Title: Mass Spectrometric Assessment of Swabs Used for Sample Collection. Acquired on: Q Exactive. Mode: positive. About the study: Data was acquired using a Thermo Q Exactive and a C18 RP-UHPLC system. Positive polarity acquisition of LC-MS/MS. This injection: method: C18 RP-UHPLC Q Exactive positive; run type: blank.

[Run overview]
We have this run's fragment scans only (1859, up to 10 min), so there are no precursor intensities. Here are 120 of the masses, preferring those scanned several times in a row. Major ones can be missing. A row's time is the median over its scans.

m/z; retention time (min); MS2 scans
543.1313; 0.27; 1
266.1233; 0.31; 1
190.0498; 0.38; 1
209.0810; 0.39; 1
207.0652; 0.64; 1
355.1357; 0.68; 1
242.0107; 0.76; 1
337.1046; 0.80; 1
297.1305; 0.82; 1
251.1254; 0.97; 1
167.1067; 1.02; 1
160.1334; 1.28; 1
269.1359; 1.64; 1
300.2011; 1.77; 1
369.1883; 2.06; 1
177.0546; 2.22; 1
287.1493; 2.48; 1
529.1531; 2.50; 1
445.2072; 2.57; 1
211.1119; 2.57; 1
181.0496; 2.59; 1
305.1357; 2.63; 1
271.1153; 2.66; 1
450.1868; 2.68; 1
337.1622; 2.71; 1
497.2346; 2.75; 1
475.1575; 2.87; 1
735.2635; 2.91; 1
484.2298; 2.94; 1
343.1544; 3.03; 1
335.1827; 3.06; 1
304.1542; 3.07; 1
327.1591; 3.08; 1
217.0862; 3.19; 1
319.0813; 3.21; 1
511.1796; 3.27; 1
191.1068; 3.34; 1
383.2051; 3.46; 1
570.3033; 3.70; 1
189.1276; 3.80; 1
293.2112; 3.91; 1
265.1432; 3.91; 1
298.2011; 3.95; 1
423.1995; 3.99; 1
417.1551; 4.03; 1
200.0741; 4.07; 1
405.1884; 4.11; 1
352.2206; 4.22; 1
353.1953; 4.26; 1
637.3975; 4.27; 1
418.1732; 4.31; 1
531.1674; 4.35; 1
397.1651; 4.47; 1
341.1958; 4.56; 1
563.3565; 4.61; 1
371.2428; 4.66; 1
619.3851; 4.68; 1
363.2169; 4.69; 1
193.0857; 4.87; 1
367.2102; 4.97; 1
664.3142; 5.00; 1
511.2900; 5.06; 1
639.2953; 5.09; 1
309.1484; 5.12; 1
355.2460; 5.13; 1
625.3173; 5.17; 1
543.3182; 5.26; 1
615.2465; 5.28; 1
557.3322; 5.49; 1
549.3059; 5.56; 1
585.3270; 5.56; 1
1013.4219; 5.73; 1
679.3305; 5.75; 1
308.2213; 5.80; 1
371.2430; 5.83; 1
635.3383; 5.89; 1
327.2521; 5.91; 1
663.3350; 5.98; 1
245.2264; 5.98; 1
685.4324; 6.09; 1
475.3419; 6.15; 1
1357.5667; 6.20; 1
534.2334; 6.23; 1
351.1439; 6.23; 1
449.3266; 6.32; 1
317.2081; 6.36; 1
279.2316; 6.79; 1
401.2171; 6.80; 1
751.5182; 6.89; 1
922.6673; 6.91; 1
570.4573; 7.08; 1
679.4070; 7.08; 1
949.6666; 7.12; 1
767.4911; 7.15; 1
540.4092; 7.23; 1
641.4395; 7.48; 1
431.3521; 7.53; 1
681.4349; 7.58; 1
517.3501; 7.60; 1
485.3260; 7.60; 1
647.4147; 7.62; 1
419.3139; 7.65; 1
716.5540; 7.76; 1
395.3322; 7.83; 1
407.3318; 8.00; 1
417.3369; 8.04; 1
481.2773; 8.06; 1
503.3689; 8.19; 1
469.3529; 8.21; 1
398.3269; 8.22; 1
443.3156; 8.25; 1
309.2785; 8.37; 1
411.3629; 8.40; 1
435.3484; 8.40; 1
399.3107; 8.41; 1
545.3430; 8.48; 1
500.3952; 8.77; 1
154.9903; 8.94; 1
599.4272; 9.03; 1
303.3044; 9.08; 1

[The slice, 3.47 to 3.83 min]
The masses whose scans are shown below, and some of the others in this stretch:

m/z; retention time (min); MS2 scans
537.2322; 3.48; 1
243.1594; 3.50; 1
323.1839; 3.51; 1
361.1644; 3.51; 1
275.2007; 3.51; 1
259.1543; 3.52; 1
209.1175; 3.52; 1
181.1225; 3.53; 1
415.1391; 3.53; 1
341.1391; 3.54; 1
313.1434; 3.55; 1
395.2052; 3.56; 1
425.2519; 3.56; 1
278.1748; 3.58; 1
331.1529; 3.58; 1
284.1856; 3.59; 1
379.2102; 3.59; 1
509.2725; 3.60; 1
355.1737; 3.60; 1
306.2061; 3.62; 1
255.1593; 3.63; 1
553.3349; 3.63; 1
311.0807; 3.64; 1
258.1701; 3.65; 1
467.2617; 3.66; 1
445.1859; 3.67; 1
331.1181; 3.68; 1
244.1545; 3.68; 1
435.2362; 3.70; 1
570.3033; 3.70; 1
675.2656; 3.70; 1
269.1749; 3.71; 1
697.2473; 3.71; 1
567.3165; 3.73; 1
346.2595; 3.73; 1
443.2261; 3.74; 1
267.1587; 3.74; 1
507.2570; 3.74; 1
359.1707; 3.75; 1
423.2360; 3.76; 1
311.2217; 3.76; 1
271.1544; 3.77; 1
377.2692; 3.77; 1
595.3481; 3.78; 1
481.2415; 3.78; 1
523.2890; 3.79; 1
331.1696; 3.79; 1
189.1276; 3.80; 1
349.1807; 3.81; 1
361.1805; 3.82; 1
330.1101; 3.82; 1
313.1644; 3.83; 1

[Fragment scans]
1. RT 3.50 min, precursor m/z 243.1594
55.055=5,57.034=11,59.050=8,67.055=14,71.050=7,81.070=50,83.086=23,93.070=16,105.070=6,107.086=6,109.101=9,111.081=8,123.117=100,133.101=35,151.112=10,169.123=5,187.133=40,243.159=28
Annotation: Ion C13H23O4+, likely [M+H]+ of C13H22O4; structure open.
Fragment ions:
  55.055 C4H7+
  57.034 C3H5O+
  59.050 C3H7O+
  67.055 C5H7+
  71.050 C4H7O+
  81.070 C6H9+
  83.086 C6H11+
  93.070 C7H9+
  105.070 C8H9+
  107.086 C8H11+
  109.101 C8H13+
  111.081 C7H11O+
  123.117 C9H15+
  151.112 C10H15O+ loss of C3H8O3
  169.123 C10H17O2+ loss of C3H6O2
  187.133 C10H19O3+ loss of C3H4O
  243.159 C13H23O4+ precursor

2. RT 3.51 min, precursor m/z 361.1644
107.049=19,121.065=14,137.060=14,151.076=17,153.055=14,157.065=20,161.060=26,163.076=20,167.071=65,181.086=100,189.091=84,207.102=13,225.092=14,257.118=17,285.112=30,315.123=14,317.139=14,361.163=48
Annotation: The ion is C20H25O6+.
Fragment ions:
  107.049 C7H7O+
  121.065 C8H9O+
  137.060 C8H9O2+
  151.076 C9H11O2+
  153.055 C8H9O3+
  157.065 C11H9O+
  161.060 C10H9O2+
  163.076 C10H11O2+
  167.071 C9H11O3+
  181.086 C10H13O3+
  189.091 C12H13O2+
  207.102 C12H15O3+
  225.092 C15H13O2+
  257.118 C16H17O3+
  285.112 C17H17O4+ loss of C3H8O2
  315.123 C18H19O5+ loss of C2H6O
  317.139 C18H21O5+ loss of C2H4O
  361.163 C20H25O6+ precursor

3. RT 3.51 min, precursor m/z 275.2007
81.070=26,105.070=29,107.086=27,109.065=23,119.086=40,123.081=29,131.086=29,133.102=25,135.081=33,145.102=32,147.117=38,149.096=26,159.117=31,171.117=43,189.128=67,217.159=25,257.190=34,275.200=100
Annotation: The ion is C18H27O2+.
Fragment ions:
  81.070 C6H9+
  105.070 C8H9+
  107.086 C8H11+
  109.065 C7H9O+
  119.086 C9H11+
  123.081 C8H11O+
  131.086 C10H11+
  135.081 C9H11O+
  145.102 C11H13+
  147.117 C11H15+
  149.096 C10H13O+
  159.117 C12H15+
  171.117 C13H15+
  189.128 C13H17O+ loss of C5H10O
  217.159 C15H21O+ loss of C3H6O
  257.190 C18H25O+ loss of H2O
  275.200 C18H27O2+ precursor

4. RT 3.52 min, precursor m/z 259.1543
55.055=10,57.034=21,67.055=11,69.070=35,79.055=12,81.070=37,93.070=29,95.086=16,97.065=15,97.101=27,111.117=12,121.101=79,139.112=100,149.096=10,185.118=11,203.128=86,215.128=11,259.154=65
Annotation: Ion formula probably C13H23O5+.
Possible structures for C13H22O5 [M+H]+ (probability):
  10-(oxiran-2-ylmethoxy)-10-oxodecanoic acid, O=C(O)CCCCCCCCC(=O)OCC1CO1, p=0.25
  not listed, p=0.75
Fragment ions:
  55.055 C4H7+
  57.034 C3H5O+
  67.055 C5H7+
  69.070 C5H9+
  79.055 C6H7+
  81.070 C6H9+
  93.070 C7H9+
  95.086 C7H11+
  97.065 C6H9O+
  97.101 C7H13+
  111.117 C8H15+
  139.112 C9H15O+
  149.096 C10H13O+
  185.118 C10H17O3+ loss of C3H6O2
  203.128 C10H19O4+ loss of C3H4O
  215.128 C11H19O4+ loss of C2H4O
  259.154 C13H23O5+ precursor

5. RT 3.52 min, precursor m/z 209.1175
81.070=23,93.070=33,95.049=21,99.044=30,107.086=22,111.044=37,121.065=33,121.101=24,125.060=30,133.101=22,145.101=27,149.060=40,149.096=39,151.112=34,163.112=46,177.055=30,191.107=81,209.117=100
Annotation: The ion is C12H17O3+.
Fragment ions:
  81.070 C6H9+
  93.070 C7H9+
  95.049 C6H7O+
  99.044 C5H7O2+
  107.086 C8H11+
  111.044 C6H7O2+ loss of C6H10O
  121.065 C8H9O+ loss of C4H8O2
  125.060 C7H9O2+ loss of C5H8O
  145.101 C11H13+ loss of CH2O2 + H2O
  149.060 C9H9O2+ loss of C3H8O
  149.096 C10H13O+ loss of C2H4O2
  151.112 C10H15O+ loss of C2H2O2
  163.112 C11H15O+ loss of CH2O2
  191.107 C12H15O2+ loss of H2O
  209.117 C12H17O3+ precursor

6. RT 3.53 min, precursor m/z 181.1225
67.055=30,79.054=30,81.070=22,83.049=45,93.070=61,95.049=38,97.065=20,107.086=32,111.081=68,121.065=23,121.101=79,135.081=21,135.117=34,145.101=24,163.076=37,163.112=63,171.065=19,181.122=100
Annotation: The ion is C11H17O2+.
Fragment ions:
  67.055 C5H7+
  79.054 C6H7+
  81.070 C6H9+
  83.049 C5H7O+ loss of C6H10O
  93.070 C7H9+ loss of C4H8O2
  95.049 C6H7O+ loss of C5H10O
  97.065 C6H9O+ loss of C5H8O
  107.086 C8H11+ loss of C3H6O2
  111.081 C7H11O+ loss of C4H6O
  121.065 C8H9O+ loss of C3H8O
  135.081 C9H11O+ loss of C2H6O
  135.117 C10H15+ loss of CH2O2
  145.101 C11H13+ loss of 2 H2O
  163.112 C11H15O+ loss of H2O
  181.122 C11H17O2+ precursor

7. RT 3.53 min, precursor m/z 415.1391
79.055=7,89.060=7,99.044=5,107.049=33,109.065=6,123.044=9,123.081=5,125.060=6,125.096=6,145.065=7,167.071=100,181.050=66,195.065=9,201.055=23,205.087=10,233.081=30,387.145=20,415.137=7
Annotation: The ion is C22H23O8+.
Possible structures (probability):
  COc1cc(C=C(C=O)C(C=O)=Cc2cc(OC)c(O)c(OC)c2)cc(OC)c1O as [M+H]+, p=0.19
  C=C(C(=O)c1cc(OC)c(O)c(OC)c1)C(CO)C(=O)c1cc(OC)c(O)c(OC)c1 as [M+H-H2O]+, p=0.07
  COc1cc(C2OC(=O)C3C(c4cc(OC)c(O)c(OC)c4)OCC23)cc(OC)c1O as [M+H-H2O]+ (in silico), p=0.04
  not listed, p=0.70
Fragment ions:
  79.055 C6H7+
  89.060 C4H9O2+
  99.044 C5H7O2+
  107.049 C7H7O+
  109.065 C7H9O+
  123.044 C7H7O2+
  123.081 C8H11O+
  125.060 C7H9O2+
  145.065 C10H9O+
  167.071 C9H11O3+
  181.050 C9H9O4+
  195.065 C10H11O4+
  201.055 C12H9O3+
  205.087 C12H13O3+
  233.081 C13H13O4+
  387.145 C21H23O7+ loss of CO
  415.137 C22H23O8+ precursor

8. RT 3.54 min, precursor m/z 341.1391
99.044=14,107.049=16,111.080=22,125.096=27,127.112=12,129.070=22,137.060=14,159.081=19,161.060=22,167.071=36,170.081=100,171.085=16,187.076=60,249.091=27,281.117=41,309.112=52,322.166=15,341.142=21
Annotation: The ion is C20H21O5+. A better scan would help confirm this.
Possible structures for C20H22O6 [M+H-H2O]+ (probability):
  COc1cc(C2COc3c(OC)cc(C=CCO)cc32)cc(OC)c1O, p=0.14
  not listed, p=0.86
Fragment ions:
  99.044 C5H7O2+
  107.049 C7H7O+
  111.080 C7H11O+
  127.112 C8H15O+
  129.070 C10H9+
  137.060 C8H9O2+
  159.081 C11H11O+
  161.060 C10H9O2+
  167.071 C9H11O3+
  187.076 C12H11O2+
  249.091 C17H13O2+ loss of C3H8O3
  281.117 C18H17O3+ loss of C2H4O2
  309.112 C19H17O4+ loss of CH4O
  341.142 C20H21O5+ precursor

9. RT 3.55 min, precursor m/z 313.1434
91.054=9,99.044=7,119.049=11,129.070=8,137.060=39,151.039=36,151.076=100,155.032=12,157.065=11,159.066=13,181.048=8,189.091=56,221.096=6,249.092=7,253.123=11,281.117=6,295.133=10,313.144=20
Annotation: The ion is C19H21O4+.
Fragment ions:
  91.054 C7H7+
  99.044 C5H7O2+
  119.049 C8H7O+
  129.070 C10H9+
  137.060 C8H9O2+
  151.039 C8H7O3+
  151.076 C9H11O2+
  157.065 C11H9O+
  159.066 C7H11O4+
  189.091 C12H13O2+
  221.096 C16H13O+ loss of C3H8O3
  249.092 C17H13O2+
  253.123 C17H17O2+ loss of C2H4O2
  281.117 C18H17O3+ loss of CH4O
  295.133 C19H19O3+ loss of H2O
  313.144 C19H21O4+ precursor

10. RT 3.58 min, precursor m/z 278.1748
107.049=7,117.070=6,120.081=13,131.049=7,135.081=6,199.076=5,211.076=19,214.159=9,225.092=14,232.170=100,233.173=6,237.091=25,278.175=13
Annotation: Ion C16H24NO3+, likely [M+H]+ of C16H23NO3; structure open.
Fragment ions:
  107.049 C7H7O+
  117.070 C9H9+
  120.081 C8H10N+
  131.049 C9H7O+
  135.081 C9H11O+
  214.159 C15H20N+ loss of CH2O2 + H2O
  232.170 C15H22NO+ loss of CH2O2
  278.175 C16H24NO3+ precursor

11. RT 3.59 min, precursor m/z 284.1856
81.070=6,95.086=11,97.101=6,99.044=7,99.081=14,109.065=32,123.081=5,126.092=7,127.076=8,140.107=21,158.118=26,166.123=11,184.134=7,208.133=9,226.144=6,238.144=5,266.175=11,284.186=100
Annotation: The ion is C15H26NO4+.
Fragment ions:
  81.070 C6H9+
  95.086 C7H11+
  97.101 C7H13+
  99.044 C5H7O2+
  99.081 C6H11O+
  109.065 C7H9O+
  123.081 C8H11O+
  126.092 C7H12NO+
  127.076 C7H11O2+
  140.107 C8H14NO+
  158.118 C8H16NO2+
  166.123 C10H16NO+
  184.134 C10H18NO2+
  208.133 C12H18NO2+ loss of C3H8O2
  226.144 C12H20NO3+ loss of C3H6O
  238.144 C13H20NO3+ loss of C2H6O
  266.175 C15H24NO3+ loss of H2O
  284.186 C15H26NO4+ precursor

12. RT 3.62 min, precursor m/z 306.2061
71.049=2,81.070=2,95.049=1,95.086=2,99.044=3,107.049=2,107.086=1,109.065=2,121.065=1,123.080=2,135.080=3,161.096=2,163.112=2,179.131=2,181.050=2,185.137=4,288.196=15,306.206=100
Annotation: The ion is C18H28NO3+.
Fragment ions:
  71.049 C4H7O+
  81.070 C6H9+
  95.049 C6H7O+
  95.086 C7H11+
  99.044 C5H7O2+
  107.049 C7H7O+
  107.086 C8H11+
  109.065 C7H9O+
  121.065 C8H9O+
  123.080 C8H11O+
  135.080 C9H11O+
  161.096 C11H13O+
  163.112 C11H15O+
  179.131 C11H17NO+•
  288.196 C18H26NO2+ loss of H2O
  306.206 C18H28NO3+ precursor

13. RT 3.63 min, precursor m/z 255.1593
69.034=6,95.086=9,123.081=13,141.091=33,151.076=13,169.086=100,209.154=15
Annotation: The ion is C14H23O4+.
Fragment ions:
  69.034 C4H5O+
  95.086 C7H11+
  123.081 C8H11O+
  141.091 C8H13O2+
  151.076 C9H11O2+
  169.086 C9H13O3+ loss of C5H10O
  209.154 C13H21O2+ loss of CH2O2

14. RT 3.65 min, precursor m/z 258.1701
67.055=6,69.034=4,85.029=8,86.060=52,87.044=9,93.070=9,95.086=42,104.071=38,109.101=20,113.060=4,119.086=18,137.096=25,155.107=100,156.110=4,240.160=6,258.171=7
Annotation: Ion C13H24NO4+, likely [M+H]+ of C13H23NO4; structure open.
Fragment ions:
  67.055 C5H7+
  69.034 C4H5O+
  85.029 C4H5O2+
  86.060 C4H8NO+
  87.044 C4H7O2+
  93.070 C7H9+
  95.086 C7H11+
  104.071 C4H10NO2+
  109.101 C8H13+
  113.060 C6H9O2+
  119.086 C9H11+
  137.096 C9H13O+
  155.107 C9H15O2+
  240.160 C13H22NO3+ loss of H2O
  258.171 C13H24NO4+ precursor

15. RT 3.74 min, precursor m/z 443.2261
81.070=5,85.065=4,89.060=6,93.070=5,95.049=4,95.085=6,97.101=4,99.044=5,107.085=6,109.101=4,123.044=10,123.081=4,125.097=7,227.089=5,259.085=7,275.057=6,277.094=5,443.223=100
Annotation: Fragments with one fitting formula: 123.081 C8H11O+, 123.044 C7H7O2+, 109.101 C8H13+, 107.085 C8H11+, 97.101 C7H13+, 95.085 C7H11+, 95.049 C6H7O+, 93.070 C7H9+, 89.060 C4H9O2+, 85.065 C5H9O+, 81.070 C6H9+.

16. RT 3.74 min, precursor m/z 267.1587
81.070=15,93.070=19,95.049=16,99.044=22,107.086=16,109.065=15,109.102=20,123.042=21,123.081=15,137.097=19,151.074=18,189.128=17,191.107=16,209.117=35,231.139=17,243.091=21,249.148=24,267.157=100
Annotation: Mass differences fit H2O to 249.148. Fragments with one fitting formula: 137.097 C9H13O+, 123.081 C8H11O+, 109.102 C8H13+, 109.065 C7H9O+, 107.086 C8H11+, 99.044 C5H7O2+, 95.049 C6H7O+, 93.070 C7H9+, 81.070 C6H9+.

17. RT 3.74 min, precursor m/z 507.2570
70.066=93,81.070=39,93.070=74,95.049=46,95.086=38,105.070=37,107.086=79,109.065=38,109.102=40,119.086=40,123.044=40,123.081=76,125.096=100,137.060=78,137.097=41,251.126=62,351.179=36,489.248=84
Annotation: Mass differences fit H2O to 489.248. Fragments with one fitting formula: 137.097 C9H13O+, 123.081 C8H11O+, 119.086 C9H11+, 109.102 C8H13+, 109.065 C7H9O+, 107.086 C8H11+, 105.070 C8H9+, 95.086 C7H11+, 95.049 C6H7O+, 93.070 C7H9+, 81.070 C6H9+, 70.066 C4H8N+.

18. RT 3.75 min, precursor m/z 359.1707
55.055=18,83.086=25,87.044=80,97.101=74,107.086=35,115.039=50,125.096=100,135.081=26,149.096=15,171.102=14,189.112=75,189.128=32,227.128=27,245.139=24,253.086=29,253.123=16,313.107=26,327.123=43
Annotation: Ion formula probably C17H27O8+.
Fragment ions:
  55.055 C4H7+
  83.086 C6H11+
  87.044 C4H7O2+
  97.101 C7H13+
  107.086 C8H11+
  115.039 C5H7O3+
  135.081 C9H11O+
  149.096 C10H13O+
  171.102 C9H15O3+
  189.112 C9H17O4+
  189.128 C13H17O+
  227.128 C12H19O4+
  245.139 C12H21O5+

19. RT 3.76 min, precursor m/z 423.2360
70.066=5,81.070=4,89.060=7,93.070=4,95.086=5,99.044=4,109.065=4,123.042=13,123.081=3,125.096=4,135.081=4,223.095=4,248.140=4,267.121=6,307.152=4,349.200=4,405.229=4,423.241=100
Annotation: Fragments with one fitting formula: 135.081 C9H11O+, 123.081 C8H11O+, 109.065 C7H9O+, 99.044 C5H7O2+, 95.086 C7H11+, 93.070 C7H9+, 89.060 C4H9O2+, 81.070 C6H9+, 70.066 C4H8N+.

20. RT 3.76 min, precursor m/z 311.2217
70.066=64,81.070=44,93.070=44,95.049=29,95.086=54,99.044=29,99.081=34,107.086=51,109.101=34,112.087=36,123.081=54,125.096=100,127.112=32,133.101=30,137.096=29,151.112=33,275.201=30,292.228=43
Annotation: Mass differences fit 2 H2O to 275.201. Fragments with one fitting formula: 151.112 C10H15O+, 137.096 C9H13O+, 127.112 C8H15O+, 123.081 C8H11O+, 112.087 C5H10N3+, 109.101 C8H13+, 107.086 C8H11+, 99.081 C6H11O+, 99.044 C5H7O2+, 95.086 C7H11+, 95.049 C6H7O+, 93.070 C7H9+, 81.070 C6H9+, 70.066 C4H8N+.

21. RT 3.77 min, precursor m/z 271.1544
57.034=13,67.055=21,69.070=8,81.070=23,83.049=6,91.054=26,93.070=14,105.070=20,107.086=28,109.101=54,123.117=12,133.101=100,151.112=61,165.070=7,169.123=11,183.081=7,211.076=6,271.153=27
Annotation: The ion is C14H23O5+.
Fragment ions:
  57.034 C3H5O+
  67.055 C5H7+
  69.070 C5H9+
  81.070 C6H9+
  83.049 C5H7O+
  91.054 C7H7+
  93.070 C7H9+
  105.070 C8H9+
  107.086 C8H11+
  109.101 C8H13+
  123.117 C9H15+
  151.112 C10H15O+
  169.123 C10H17O2+
  183.081 C13H11O+
  271.153 C14H23O5+ precursor

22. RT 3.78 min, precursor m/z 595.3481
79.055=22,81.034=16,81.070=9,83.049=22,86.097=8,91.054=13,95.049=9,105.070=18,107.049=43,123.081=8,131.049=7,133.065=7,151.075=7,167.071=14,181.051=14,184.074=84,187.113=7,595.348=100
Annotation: Formula candidates: C32H51O10+ 0.77. Under C32H51O10+: assigned ions: 187.113 C13H15O+, 167.071 C9H11O3+, 151.075 C9H11O2+, 133.065 C9H9O+, 131.049 C9H7O+, 123.081 C8H11O+, 107.049 C7H7O+, 105.070 C8H9+, 95.049 C6H7O+, 91.054 C7H7+, 83.049 C5H7O+, 81.070 C6H9+, 81.034 C5H5O+, 79.055 C6H7+.

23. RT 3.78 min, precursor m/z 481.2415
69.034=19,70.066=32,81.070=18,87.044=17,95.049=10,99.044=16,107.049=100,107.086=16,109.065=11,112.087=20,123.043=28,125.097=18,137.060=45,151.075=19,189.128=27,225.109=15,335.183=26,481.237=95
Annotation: Mass differences fit C6H10O4 to 335.183. Fragments with one fitting formula: 109.065 C7H9O+, 107.086 C8H11+, 107.049 C7H7O+, 99.044 C5H7O2+, 95.049 C6H7O+, 87.044 C4H7O2+, 81.070 C6H9+, 70.066 C4H8N+, 69.034 C4H5O+.

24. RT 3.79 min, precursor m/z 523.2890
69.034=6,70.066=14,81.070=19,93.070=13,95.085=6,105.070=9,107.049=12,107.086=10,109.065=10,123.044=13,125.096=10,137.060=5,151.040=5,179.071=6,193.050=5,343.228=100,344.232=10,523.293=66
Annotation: Mass differences fit C6H12O6 to 343.228. Fragments with one fitting formula: 109.065 C7H9O+, 107.086 C8H11+, 107.049 C7H7O+, 105.070 C8H9+, 95.085 C7H11+, 93.070 C7H9+, 81.070 C6H9+, 70.066 C4H8N+, 69.034 C4H5O+.

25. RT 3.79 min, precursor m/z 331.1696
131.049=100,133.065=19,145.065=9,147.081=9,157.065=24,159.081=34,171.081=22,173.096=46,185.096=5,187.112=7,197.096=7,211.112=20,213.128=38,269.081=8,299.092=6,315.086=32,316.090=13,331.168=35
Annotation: Formula candidates: C23H23O2+ 0.63. Under C23H23O2+: assigned product ions: 213.128 C15H17O+, 211.112 C15H15O+, 197.096 C14H13O+, 187.112 C13H15O+, 185.096 C13H13O+, 173.096 C12H13O+, 171.081 C12H11O+, 159.081 C11H11O+, 157.065 C11H9O+, 147.081 C10H11O+, 145.065 C10H9O+, 133.065 C9H9O+, 131.049 C9H7O+.

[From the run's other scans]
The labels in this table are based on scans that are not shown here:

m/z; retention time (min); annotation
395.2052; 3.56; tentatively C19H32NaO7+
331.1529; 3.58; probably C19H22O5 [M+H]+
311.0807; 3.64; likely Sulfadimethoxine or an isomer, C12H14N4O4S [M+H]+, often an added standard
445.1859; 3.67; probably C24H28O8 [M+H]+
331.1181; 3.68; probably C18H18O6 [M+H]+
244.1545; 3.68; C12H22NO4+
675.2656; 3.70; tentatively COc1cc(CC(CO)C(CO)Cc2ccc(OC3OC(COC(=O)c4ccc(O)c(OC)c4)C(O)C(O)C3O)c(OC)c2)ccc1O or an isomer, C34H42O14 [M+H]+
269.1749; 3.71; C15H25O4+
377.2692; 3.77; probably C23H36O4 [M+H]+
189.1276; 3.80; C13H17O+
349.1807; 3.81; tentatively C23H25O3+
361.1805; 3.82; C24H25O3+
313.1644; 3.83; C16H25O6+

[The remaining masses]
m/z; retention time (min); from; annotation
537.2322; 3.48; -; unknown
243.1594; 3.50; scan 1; probably C13H22O4 [M+H]+
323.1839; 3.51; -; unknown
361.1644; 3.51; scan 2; C20H25O6+
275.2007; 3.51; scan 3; C18H27O2+
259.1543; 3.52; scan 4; tentatively C13H23O5+
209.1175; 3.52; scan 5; C12H17O3+
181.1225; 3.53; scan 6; C11H17O2+
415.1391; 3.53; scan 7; C22H23O8+
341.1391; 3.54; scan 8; probably C20H21O5+
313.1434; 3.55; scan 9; C19H21O4+
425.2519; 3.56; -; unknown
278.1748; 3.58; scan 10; probably C16H23NO3 [M+H]+
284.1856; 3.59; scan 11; C15H26NO4+
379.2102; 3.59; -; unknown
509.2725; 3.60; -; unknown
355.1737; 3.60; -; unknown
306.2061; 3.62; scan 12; C18H28NO3+
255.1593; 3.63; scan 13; C14H23O4+
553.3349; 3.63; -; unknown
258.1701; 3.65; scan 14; probably C13H23NO4 [M+H]+
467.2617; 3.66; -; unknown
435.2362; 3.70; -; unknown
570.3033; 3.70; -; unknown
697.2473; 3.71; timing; probably [M+Na]+ of the molecule that gives 675.2656 (C34H42O14)
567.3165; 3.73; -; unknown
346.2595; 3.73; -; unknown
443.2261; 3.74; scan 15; unknown
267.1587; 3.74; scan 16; unknown
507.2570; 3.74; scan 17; unknown
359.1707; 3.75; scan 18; tentatively C17H27O8+
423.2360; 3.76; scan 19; unknown
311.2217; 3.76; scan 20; unknown
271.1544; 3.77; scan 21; C14H23O5+
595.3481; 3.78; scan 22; unknown
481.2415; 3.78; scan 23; unknown
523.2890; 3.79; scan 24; unknown
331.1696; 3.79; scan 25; unknown
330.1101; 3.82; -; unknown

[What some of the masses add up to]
- At 3.70 min, 2 masses probably come from one molecule, tentatively COc1cc(CC(CO)C(CO)Cc2ccc(OC3OC(COC(=O)c4ccc(O)c(OC)c4)C(O)C(O)C3O)c(OC)c2)ccc1O or an isomer (C34H42O14): 675.2656 [M+H]+ and 697.2473 [M+Na]+.